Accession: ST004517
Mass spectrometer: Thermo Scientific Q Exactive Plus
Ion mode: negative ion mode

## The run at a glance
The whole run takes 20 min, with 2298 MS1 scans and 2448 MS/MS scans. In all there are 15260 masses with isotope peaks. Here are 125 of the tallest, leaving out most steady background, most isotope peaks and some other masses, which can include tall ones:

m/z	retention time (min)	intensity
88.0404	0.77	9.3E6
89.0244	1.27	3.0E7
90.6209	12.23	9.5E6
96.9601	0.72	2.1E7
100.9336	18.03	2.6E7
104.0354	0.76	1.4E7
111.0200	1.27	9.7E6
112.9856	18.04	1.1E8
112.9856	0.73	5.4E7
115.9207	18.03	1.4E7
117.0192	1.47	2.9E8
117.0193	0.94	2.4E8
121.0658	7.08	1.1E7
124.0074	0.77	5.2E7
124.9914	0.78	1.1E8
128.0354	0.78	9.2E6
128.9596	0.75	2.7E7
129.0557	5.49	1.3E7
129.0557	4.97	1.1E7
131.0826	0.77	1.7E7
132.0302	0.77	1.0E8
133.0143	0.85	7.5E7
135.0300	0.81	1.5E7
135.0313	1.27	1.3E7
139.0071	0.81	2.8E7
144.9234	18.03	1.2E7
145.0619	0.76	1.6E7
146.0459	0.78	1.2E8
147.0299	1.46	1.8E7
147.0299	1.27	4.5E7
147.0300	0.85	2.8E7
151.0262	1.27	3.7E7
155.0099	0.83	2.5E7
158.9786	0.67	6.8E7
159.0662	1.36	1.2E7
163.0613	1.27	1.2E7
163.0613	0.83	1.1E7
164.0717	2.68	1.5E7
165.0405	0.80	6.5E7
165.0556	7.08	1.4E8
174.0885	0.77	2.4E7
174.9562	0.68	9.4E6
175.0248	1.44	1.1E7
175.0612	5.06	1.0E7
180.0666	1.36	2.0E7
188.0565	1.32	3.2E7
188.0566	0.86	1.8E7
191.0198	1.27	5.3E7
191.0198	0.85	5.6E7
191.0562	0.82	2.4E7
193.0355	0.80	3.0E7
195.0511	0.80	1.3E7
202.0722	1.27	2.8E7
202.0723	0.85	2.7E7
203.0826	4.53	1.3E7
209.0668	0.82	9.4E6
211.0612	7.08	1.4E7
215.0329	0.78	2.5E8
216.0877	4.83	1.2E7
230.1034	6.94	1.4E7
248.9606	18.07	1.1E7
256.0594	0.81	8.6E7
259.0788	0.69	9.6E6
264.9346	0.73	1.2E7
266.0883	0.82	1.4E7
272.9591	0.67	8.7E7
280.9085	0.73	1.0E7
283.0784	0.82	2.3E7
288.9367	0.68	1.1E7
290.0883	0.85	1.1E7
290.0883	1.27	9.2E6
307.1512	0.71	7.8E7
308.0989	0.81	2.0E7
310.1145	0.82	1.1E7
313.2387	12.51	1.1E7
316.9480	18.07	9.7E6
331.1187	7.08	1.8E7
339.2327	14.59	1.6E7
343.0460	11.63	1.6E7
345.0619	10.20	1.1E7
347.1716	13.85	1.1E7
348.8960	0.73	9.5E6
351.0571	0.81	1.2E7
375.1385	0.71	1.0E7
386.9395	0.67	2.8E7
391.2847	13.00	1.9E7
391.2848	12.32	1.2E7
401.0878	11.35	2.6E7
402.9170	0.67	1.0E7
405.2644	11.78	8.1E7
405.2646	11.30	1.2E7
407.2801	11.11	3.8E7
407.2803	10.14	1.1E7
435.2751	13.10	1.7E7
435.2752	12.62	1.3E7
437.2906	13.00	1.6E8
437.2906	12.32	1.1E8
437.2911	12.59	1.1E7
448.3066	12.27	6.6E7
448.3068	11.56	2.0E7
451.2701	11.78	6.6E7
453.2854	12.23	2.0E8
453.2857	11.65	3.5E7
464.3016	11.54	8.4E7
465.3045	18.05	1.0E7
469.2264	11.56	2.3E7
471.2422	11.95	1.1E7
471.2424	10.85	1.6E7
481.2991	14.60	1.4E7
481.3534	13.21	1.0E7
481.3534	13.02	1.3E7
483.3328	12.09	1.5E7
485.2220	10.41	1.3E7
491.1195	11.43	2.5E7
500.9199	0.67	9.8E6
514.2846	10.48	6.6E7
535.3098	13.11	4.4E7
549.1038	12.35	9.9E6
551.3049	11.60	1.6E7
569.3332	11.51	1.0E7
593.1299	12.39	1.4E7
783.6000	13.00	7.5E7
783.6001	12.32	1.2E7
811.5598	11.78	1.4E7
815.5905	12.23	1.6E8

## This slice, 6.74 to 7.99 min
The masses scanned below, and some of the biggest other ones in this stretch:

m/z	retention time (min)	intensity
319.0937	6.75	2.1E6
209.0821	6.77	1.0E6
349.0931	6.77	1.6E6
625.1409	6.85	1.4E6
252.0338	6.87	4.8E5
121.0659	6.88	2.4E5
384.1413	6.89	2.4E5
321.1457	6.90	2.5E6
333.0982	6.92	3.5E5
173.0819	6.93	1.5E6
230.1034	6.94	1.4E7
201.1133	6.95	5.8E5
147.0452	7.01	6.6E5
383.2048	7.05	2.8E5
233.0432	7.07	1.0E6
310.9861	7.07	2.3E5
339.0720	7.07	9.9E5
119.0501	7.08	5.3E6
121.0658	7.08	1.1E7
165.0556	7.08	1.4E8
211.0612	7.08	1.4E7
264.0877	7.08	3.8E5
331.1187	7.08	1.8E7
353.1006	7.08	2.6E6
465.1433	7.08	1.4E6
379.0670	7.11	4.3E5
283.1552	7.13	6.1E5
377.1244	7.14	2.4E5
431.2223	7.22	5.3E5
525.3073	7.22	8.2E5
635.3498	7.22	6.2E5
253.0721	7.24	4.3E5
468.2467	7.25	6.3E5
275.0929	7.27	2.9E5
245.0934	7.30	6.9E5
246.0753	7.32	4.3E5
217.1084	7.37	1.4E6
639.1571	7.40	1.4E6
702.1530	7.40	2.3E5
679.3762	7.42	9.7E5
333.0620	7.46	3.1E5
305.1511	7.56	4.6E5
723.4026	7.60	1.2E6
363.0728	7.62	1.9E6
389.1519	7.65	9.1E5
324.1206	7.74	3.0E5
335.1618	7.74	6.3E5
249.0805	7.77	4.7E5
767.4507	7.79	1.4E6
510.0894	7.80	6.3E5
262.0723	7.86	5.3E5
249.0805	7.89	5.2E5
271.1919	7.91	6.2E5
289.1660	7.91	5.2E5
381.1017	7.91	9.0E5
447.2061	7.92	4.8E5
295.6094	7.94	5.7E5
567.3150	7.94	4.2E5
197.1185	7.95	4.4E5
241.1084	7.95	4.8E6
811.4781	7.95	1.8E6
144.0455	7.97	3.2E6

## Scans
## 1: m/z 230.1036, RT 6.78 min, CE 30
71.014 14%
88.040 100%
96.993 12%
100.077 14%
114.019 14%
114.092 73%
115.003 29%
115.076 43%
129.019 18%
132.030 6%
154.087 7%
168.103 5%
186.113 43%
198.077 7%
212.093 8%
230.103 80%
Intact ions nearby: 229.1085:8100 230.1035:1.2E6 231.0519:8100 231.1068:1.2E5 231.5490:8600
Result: Ion formula C10H16NO5-; adduct and structure open. Likely class: Carboxylic acids and derivatives.
Assigned peaks:
  71.014: C3H3O2-
  88.040: C3H6NO2-
  96.993: C4HO3-
  100.077: C5H10NO-
  114.019: C4H4NO3-
  114.092: C6H12NO-
  115.003: C4H3O4-
  115.076: C6H11O2-
  129.019: C5H5O4-
  132.030: C4H6NO4-
  154.087: C8H12NO2-
  168.103: C9H14NO2-
  186.113: C9H16NO3-
  198.077: C9H12NO4-
  212.093: C10H14NO4-
  230.103: C10H16NO5- precursor

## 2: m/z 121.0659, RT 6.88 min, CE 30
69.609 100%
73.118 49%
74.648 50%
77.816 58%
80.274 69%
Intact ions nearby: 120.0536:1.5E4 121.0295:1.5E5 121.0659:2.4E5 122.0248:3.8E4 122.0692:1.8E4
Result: Ion formula C8H9O-; adduct and structure open. Possibly formed in the source. Some main peaks are unassigned, so the spectrum may be mixed.

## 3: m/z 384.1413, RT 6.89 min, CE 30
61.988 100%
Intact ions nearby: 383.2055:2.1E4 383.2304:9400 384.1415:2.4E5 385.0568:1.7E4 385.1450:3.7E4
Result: Best ion formula, uncertain: C16H22N3O8-.

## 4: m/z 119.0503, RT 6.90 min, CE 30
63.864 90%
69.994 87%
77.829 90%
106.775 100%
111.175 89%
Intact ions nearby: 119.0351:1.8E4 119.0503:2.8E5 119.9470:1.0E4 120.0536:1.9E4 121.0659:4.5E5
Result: Best ion formula, uncertain: C8H7O-. A better scan would help confirm this. Some main peaks are unassigned, so the spectrum may be mixed.

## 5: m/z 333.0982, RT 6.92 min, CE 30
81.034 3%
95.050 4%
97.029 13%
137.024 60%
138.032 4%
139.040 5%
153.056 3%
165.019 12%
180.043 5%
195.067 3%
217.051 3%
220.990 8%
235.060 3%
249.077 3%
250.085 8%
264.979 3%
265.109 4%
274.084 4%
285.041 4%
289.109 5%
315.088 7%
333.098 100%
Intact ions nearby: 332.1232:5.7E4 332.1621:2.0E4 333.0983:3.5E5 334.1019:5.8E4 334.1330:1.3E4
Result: [M-H]- of C17H18O7; best candidate, uncertain: COc1cc(C2Oc3cc(O)cc(O)c3CC2O)cc(OC)c1O. Likely class: Flavonoids.
Possible structures for C17H18O7 [M-H]- (probability):
  COc1cc(C2Oc3cc(O)cc(O)c3CC2O)cc(OC)c1O: 0.59
  something else: 0.41
Assigned peaks:
  81.034: C5H5O-
  95.050: C6H7O-
  97.029: C5H5O2-
  137.024: C7H5O3-
  139.040: C7H7O3-
  153.056: C8H9O3-
  165.019: C8H5O4-
  195.067: C10H11O4-
  217.051: C12H9O4-
  235.060: C12H11O5-
  249.077: C13H13O5-
  250.085: C13H14O5-•
  285.041: C15H9O6-
  315.088: C17H15O6-
  333.098: C17H17O7- precursor

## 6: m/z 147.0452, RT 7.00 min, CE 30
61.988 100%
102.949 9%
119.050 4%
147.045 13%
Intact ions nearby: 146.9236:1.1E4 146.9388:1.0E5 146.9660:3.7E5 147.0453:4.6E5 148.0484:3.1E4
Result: Best ion formula, uncertain: C9H7O2-. A better scan would help confirm this. Some main peaks are unassigned, so the spectrum may be mixed. The spectrum may be mixed.

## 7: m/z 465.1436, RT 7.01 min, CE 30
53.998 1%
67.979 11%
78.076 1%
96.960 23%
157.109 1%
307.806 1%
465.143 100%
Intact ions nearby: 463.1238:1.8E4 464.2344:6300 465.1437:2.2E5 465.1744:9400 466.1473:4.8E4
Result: Best ion formula, uncertain: C19H29O11S-.
Assigned peaks:
  96.960: HO4S-
  465.143: C19H29O11S- precursor

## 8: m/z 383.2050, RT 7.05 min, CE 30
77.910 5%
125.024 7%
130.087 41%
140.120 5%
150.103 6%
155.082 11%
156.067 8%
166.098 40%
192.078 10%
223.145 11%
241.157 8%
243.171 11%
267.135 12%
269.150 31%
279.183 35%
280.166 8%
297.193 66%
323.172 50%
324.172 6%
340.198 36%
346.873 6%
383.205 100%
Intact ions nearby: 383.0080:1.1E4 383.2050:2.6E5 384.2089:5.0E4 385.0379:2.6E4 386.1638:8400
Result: Best ion formula, uncertain: C16H27N6O5-.
Assigned peaks:
  125.024: C6H5O3-
  130.087: C6H12NO2-
  140.120: C7H14N3-
  150.103: C8H12N3-
  155.082: C7H11N2O2-
  156.067: C7H10NO3-
  166.098: C8H12N3O-
  192.078: C9H10N3O2-
  223.145: C12H19N2O2-
  243.171: C12H23N2O3-
  269.150: C13H21N2O4-
  279.183: C14H23N4O2-
  280.166: C14H22N3O3-
  297.193: C14H25N4O3-
  323.172: C15H23N4O4-
  383.205: C16H27N6O5- precursor

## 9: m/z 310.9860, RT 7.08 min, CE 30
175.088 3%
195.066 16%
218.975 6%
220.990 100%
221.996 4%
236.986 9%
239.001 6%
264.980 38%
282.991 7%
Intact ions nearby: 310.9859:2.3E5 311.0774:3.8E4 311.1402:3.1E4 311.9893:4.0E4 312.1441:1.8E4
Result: Losses from the precursor: CH2O2 to 264.980. Candidate ion formulas, none certain: C6H8N4O7PS- 0.23.

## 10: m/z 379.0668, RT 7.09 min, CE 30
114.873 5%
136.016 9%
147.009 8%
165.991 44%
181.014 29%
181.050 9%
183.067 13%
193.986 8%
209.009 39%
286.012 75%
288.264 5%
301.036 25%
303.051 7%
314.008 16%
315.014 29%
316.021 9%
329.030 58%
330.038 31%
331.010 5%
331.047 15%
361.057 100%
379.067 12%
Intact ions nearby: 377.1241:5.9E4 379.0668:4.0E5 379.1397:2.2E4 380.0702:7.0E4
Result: Best ion formula, uncertain: C17H15O10-.
Assigned peaks:
  181.014: C8H5O5-
  181.050: C9H9O4-
  183.067: C9H11O4-
  209.009: C9H5O6-
  303.051: C15H11O7-
  329.030: C16H9O8-
  330.038: C16H10O8-•
  361.057: C17H13O9-
  379.067: C17H15O10- precursor

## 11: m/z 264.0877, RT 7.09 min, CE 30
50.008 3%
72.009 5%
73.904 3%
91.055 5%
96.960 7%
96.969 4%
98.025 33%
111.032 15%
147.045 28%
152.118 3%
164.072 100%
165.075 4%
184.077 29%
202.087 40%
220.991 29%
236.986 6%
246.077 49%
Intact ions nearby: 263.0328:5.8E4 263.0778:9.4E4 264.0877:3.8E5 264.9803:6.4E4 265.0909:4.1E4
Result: [M-H]- of C13H15NO5; best candidate, uncertain: N-succinyl-phenylalanine, O=C(O)CCC(=O)NC(Cc1ccccc1)C(=O)O. Likely class: Carboxylic acids and derivatives.
Possible structures for C13H15NO5 [M-H]- (probability):
  N-succinyl-phenylalanine, O=C(O)CCC(=O)NC(Cc1ccccc1)C(=O)O: 0.68
  something else: 0.32
Assigned peaks:
  72.009: C2H2NO2-
  91.055: C7H7-
  98.025: C4H4NO2-
  111.032: C5H5NO2-•
  147.045: C9H7O2-
  164.072: C9H10NO2-
  184.077: C12H10NO-
  202.087: C12H12NO2-
  246.077: C13H12NO4-

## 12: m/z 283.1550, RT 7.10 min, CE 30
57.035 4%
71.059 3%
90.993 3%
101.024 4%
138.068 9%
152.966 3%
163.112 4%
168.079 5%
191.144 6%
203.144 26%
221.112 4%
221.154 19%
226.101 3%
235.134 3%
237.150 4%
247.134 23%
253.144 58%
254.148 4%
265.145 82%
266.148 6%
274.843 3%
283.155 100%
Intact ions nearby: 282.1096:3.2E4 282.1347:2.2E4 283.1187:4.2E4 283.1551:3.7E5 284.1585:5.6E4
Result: Ion formula C15H23O5-; adduct and structure open.
Assigned peaks:
  57.035: C3H5O-
  101.024: C4H5O3-
  138.068: C8H10O2-•
  163.112: C11H15O-
  191.144: C13H19O-
  203.144: C14H19O-
  221.154: C14H21O2-
  235.134: C14H19O3-
  237.150: C14H21O3-
  247.134: C15H19O3-
  253.144: C14H21O4-
  265.145: C15H21O4-
  283.155: C15H23O5- precursor

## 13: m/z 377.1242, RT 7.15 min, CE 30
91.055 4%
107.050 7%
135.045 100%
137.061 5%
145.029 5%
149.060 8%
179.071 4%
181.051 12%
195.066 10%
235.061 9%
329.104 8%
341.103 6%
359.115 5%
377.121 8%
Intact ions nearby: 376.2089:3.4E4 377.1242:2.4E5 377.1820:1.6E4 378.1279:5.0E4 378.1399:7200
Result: Ion formula C19H21O8-; adduct and structure open.
Assigned peaks:
  91.055: C7H7-
  107.050: C7H7O-
  135.045: C8H7O2-
  137.061: C8H9O2-
  145.029: C9H5O2-
  149.060: C9H9O2-
  181.051: C9H9O4-
  195.066: C10H11O4-
  235.061: C12H11O5-
  329.104: C18H17O6-
  341.103: C19H17O6-
  377.121: C19H21O8- precursor

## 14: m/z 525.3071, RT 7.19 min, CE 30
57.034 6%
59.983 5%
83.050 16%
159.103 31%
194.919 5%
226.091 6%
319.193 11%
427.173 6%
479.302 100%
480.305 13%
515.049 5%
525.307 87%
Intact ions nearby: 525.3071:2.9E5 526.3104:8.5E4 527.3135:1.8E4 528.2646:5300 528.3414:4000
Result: Ion formula C28H45O9-; adduct and structure open. Likely class: Steroids and steroid derivatives.
Assigned peaks:
  57.034: C3H5O-
  83.050: C5H7O-
  159.103: C8H15O3-
  479.302: C27H43O7-
  525.307: C28H45O9- precursor

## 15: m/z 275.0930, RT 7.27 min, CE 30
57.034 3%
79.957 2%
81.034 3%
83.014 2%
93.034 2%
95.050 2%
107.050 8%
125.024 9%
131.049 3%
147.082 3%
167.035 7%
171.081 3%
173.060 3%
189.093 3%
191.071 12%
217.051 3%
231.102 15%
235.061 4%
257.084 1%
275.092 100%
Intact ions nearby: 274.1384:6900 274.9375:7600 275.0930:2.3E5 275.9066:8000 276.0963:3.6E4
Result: Ion C15H15O5-, likely [M-H]- of C15H16O5; structure open.
Assigned peaks:
  57.034: C3H5O-
  81.034: C5H5O-
  83.014: C4H3O2-
  93.034: C6H5O-
  95.050: C6H7O-
  107.050: C7H7O-
  125.024: C6H5O3-
  131.049: C9H7O-
  147.082: C10H11O-
  167.035: C8H7O4-
  171.081: C12H11O-
  173.060: C11H9O2-
  189.093: C12H13O2-
  191.071: C11H11O3-
  217.051: C12H9O4-
  231.102: C14H15O3-
  235.061: C12H11O5-
  275.092: C15H15O5- precursor

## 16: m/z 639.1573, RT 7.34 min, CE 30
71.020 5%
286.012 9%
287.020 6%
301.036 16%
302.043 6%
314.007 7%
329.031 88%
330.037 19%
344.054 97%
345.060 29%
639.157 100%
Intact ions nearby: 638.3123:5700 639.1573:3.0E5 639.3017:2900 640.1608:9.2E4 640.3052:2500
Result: Ion C28H31O17-, likely [M-H]- of C28H32O17; structure open. Likely class: Flavonoids.
Assigned peaks:
  301.036: C15H9O7-
  329.031: C16H9O8-
  330.037: C16H10O8-•
  344.054: C17H12O8-•
  639.157: C28H31O17- precursor

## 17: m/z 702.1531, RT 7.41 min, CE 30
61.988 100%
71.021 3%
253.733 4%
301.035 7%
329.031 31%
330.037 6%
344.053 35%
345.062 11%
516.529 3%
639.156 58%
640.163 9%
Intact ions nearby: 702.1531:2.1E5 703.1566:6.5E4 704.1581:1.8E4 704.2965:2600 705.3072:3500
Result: Appears at about the same time as scan 16, and together they fit one molecule, C28H32O17, as [M-H]- there and [M+NO3]- here. That would make the ion C28H32NO20-.
Assigned peaks:
  301.035: C15H9O7-
  329.031: C16H9O8-
  344.053: C17H12O8-•
  345.062: C17H13O8-

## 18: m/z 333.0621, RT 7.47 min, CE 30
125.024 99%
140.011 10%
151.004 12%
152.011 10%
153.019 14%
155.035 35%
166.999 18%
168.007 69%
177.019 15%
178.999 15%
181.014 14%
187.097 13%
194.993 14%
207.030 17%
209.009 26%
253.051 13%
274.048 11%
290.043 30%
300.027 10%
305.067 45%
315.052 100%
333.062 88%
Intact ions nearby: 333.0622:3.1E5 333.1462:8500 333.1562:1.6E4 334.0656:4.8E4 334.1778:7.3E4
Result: Tentatively 6-Methoxytaxifolin, COc1c(O)cc2c(c1O)C(=O)C(O)C(c1ccc(O)c(O)c1)O2 or a related isomer (C16H14O8, [M-H]-).
Assigned peaks:
  125.024: C6H5O3-
  140.011: C6H4O4-•
  152.011: C7H4O4-•
  153.019: C7H5O4-
  155.035: C7H7O4-
  168.007: C7H4O5-•
  177.019: C9H5O4-
  181.014: C8H5O5-
  207.030: C10H7O5-
  209.009: C9H5O6-
  253.051: C15H9O4-
  274.048: C14H10O6-•
  290.043: C14H10O7-•
  300.027: C15H8O7-•
  305.067: C15H13O7-
  315.052: C16H11O7-
  333.062: C16H13O8- precursor

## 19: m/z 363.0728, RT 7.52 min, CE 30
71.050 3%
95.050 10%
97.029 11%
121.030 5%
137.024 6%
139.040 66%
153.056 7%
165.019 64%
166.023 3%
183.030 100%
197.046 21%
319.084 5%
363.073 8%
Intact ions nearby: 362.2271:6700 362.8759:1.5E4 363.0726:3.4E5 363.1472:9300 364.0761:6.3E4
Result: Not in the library, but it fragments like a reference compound (COc1c(O)cc(O)c(C(=O)Oc2cc(C)c(C(=O)O)c(O)c2)c1C) offset by +15.9949 = +O. Likely C17H16O9, observed as [M-H]-. Most simply an extra oxygen (hydroxylated or oxidized form), position undetermined. The link is tentative.
Assigned peaks:
  95.050: C6H7O-
  97.029: C5H5O2-
  121.030: C7H5O2-
  139.040: C7H7O3-
  165.019: C8H5O4-
  183.030: C8H7O5-
  197.046: C9H9O5-
  363.073: C17H15O9- precursor

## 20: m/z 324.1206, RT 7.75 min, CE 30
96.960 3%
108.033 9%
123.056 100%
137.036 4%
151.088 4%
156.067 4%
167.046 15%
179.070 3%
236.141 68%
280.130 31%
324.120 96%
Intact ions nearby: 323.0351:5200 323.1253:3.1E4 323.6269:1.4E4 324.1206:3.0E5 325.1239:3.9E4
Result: Ion C14H18N3O6-, likely [M-H]- of C14H19N3O6; structure open. Likely class: Carboxylic acids and derivatives.
Assigned peaks:
  123.056: C6H7N2O-
  156.067: C7H10NO3-
  167.046: C7H7N2O3-
  236.141: C12H18N3O2-
  280.130: C13H18N3O4-
  324.120: C14H18N3O6- precursor

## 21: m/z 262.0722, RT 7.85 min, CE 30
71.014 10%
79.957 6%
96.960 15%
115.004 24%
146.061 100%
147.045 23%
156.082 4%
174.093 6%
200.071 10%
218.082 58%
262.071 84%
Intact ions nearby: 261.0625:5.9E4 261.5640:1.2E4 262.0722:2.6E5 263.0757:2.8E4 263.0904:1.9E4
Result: Ion formula C13H12NO5-; adduct and structure open.
Assigned peaks:
  71.014: C3H3O2-
  115.004: C4H3O4-
  146.061: C9H8NO-
  147.045: C9H7O2-
  174.093: C11H12NO-
  200.071: C12H10NO2-
  218.082: C12H12NO3-
  262.071: C13H12NO5- precursor

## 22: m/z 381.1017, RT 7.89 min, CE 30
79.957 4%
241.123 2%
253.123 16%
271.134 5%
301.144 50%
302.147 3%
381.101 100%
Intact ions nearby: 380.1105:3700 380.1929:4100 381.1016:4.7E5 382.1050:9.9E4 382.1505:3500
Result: Ion C18H21O7S-, likely [M-H]- of C18H22O7S; structure open.
Assigned peaks:
  241.123: C16H17O2-
  253.123: C17H17O2-
  271.134: C17H19O3-
  301.144: C18H21O4-
  381.101: C18H21O7S- precursor

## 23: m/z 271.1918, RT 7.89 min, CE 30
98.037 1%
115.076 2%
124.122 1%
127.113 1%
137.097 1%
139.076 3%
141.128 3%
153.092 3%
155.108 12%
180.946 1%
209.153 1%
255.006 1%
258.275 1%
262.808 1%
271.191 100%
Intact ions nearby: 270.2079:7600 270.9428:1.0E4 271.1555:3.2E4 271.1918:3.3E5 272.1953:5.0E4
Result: Ion C15H27O4-, likely [M-H]- of C15H28O4; structure open.
Assigned peaks:
  115.076: C6H11O2-
  127.113: C8H15O-
  137.097: C9H13O-
  139.076: C8H11O2-
  141.128: C9H17O-
  153.092: C9H13O2-
  155.108: C9H15O2-
  271.191: C15H27O4- precursor

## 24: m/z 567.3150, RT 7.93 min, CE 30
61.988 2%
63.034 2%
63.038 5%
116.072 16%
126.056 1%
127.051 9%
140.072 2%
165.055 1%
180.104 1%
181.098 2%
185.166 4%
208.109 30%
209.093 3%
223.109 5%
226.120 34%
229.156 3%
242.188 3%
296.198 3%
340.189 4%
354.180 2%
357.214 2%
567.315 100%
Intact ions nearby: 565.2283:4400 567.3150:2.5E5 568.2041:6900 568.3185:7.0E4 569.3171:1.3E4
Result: Ion C26H43N6O8-, likely [M-H]- of C26H44N6O8; structure open. Likely class: Polypeptides.
Assigned peaks:
  116.072: C5H10NO2-
  127.051: C5H7N2O2-
  140.072: C7H10NO2-
  181.098: C9H13N2O2-
  185.166: C10H21N2O-
  208.109: C10H14N3O2-
  209.093: C10H13N2O3-
  223.109: C11H15N2O3-
  226.120: C10H16N3O3-
  229.156: C11H21N2O3-
  242.188: C12H24N3O2-
  296.198: C15H26N3O3-
  340.189: C18H28O6-•
  357.214: C16H29N4O5-
  567.315: C26H43N6O8- precursor

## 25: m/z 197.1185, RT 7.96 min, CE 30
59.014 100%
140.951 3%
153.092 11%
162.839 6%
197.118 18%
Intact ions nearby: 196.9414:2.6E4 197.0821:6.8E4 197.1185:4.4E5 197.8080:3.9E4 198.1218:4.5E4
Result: Ion C11H17O3-, likely [M-H]- of C11H18O3; structure open.
Possible structures for C11H18O3 [M-H]- (probability):
  2-(2-butyl-3-oxocyclopentyl)acetic acid, CCCCC1C(=O)CCC1CC(=O)O: 0.08
  CC1(C)C2CCC(O)(CC(=O)O)C1C2: 0.04
  something else: 0.88
Assigned peaks:
  59.014: C2H3O2-
  153.092: C9H13O2-
  197.118: C11H17O3- precursor

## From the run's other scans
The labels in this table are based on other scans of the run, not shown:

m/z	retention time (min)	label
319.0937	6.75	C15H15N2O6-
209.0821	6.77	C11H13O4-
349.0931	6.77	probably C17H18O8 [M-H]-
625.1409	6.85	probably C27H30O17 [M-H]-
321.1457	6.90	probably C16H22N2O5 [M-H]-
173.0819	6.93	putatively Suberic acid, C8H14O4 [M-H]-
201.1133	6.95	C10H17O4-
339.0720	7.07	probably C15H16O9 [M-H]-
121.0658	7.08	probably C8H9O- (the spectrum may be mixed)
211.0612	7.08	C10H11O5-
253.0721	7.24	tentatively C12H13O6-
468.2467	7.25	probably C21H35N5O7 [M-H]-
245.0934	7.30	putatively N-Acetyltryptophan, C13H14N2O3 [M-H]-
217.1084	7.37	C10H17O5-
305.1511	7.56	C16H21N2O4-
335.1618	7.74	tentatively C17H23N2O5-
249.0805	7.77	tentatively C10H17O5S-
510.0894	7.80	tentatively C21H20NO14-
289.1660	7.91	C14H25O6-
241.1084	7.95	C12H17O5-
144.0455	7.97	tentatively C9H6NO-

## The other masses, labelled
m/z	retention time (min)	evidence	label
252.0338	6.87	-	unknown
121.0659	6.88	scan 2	probably C8H9O- (the spectrum may be mixed)
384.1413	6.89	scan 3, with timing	probably [M+NO3]- of the molecule that gives 321.1457 (C16H22N2O5)
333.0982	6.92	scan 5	tentatively COc1cc(C2Oc3cc(O)cc(O)c3CC2O)cc(OC)c1O, C17H18O7 [M-H]-
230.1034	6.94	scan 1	C10H16NO5-
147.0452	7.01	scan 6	tentatively C9H7O2- (the spectrum may be mixed)
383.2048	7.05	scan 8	tentatively C16H27N6O5-
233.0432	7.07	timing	probably [M-H+HCOONa]- of the molecule that gives 211.0612 (C9H10O3)
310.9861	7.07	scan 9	unknown
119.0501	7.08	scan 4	tentatively C8H7O- (the spectrum may be mixed)
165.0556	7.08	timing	probably [M-H]- of the molecule that gives 211.0612 (C9H10O3)
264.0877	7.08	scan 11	tentatively N-succinyl-phenylalanine, C13H15NO5 [M-H]-
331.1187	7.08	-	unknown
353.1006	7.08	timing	probably [2M+Na-2H]- of the molecule that gives 211.0612 (C9H10O3)
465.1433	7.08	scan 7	tentatively C19H29O11S-
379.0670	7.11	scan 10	tentatively C17H15O10-
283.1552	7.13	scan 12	C15H23O5-
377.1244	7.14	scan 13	C19H21O8-
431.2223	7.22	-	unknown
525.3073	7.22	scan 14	C28H45O9-
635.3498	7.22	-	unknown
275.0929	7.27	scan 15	probably C15H16O5 [M-H]-
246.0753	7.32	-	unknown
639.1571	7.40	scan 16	probably C28H32O17 [M-H]-
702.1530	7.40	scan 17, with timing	probably [M+NO3]- of the molecule that gives 639.1571 (C28H32O17)
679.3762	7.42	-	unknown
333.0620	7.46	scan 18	tentatively 6-Methoxytaxifolin or an isomer, C16H14O8 [M-H]-
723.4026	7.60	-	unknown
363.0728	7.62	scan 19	probably C17H16O9 [M-H]-
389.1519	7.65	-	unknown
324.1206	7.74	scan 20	probably C14H19N3O6 [M-H]-
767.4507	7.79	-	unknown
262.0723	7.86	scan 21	C13H12NO5-
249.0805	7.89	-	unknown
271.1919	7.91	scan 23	probably C15H28O4 [M-H]-
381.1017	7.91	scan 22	probably C18H22O7S [M-H]-
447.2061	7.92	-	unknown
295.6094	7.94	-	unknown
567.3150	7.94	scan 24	probably C26H44N6O8 [M-H]-
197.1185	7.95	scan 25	probably C11H18O3 [M-H]-
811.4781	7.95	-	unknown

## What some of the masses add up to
- At 6.90 min, 2 masses probably come from one molecule, C16H22N2O5: 321.1457 [M-H]- and 384.1413 [M+NO3]-.
- At 7.08 min, 4 masses probably come from one molecule, C9H10O3: 211.0612 [M+HCOO]-, 165.0556 [M-H]-, 233.0432 [M-H+HCOONa]- and 353.1006 [2M+Na-2H]-.
- At 7.40 min, 2 masses probably come from one molecule, C28H32O17: 639.1571 [M-H]- and 702.1530 [M+NO3]-.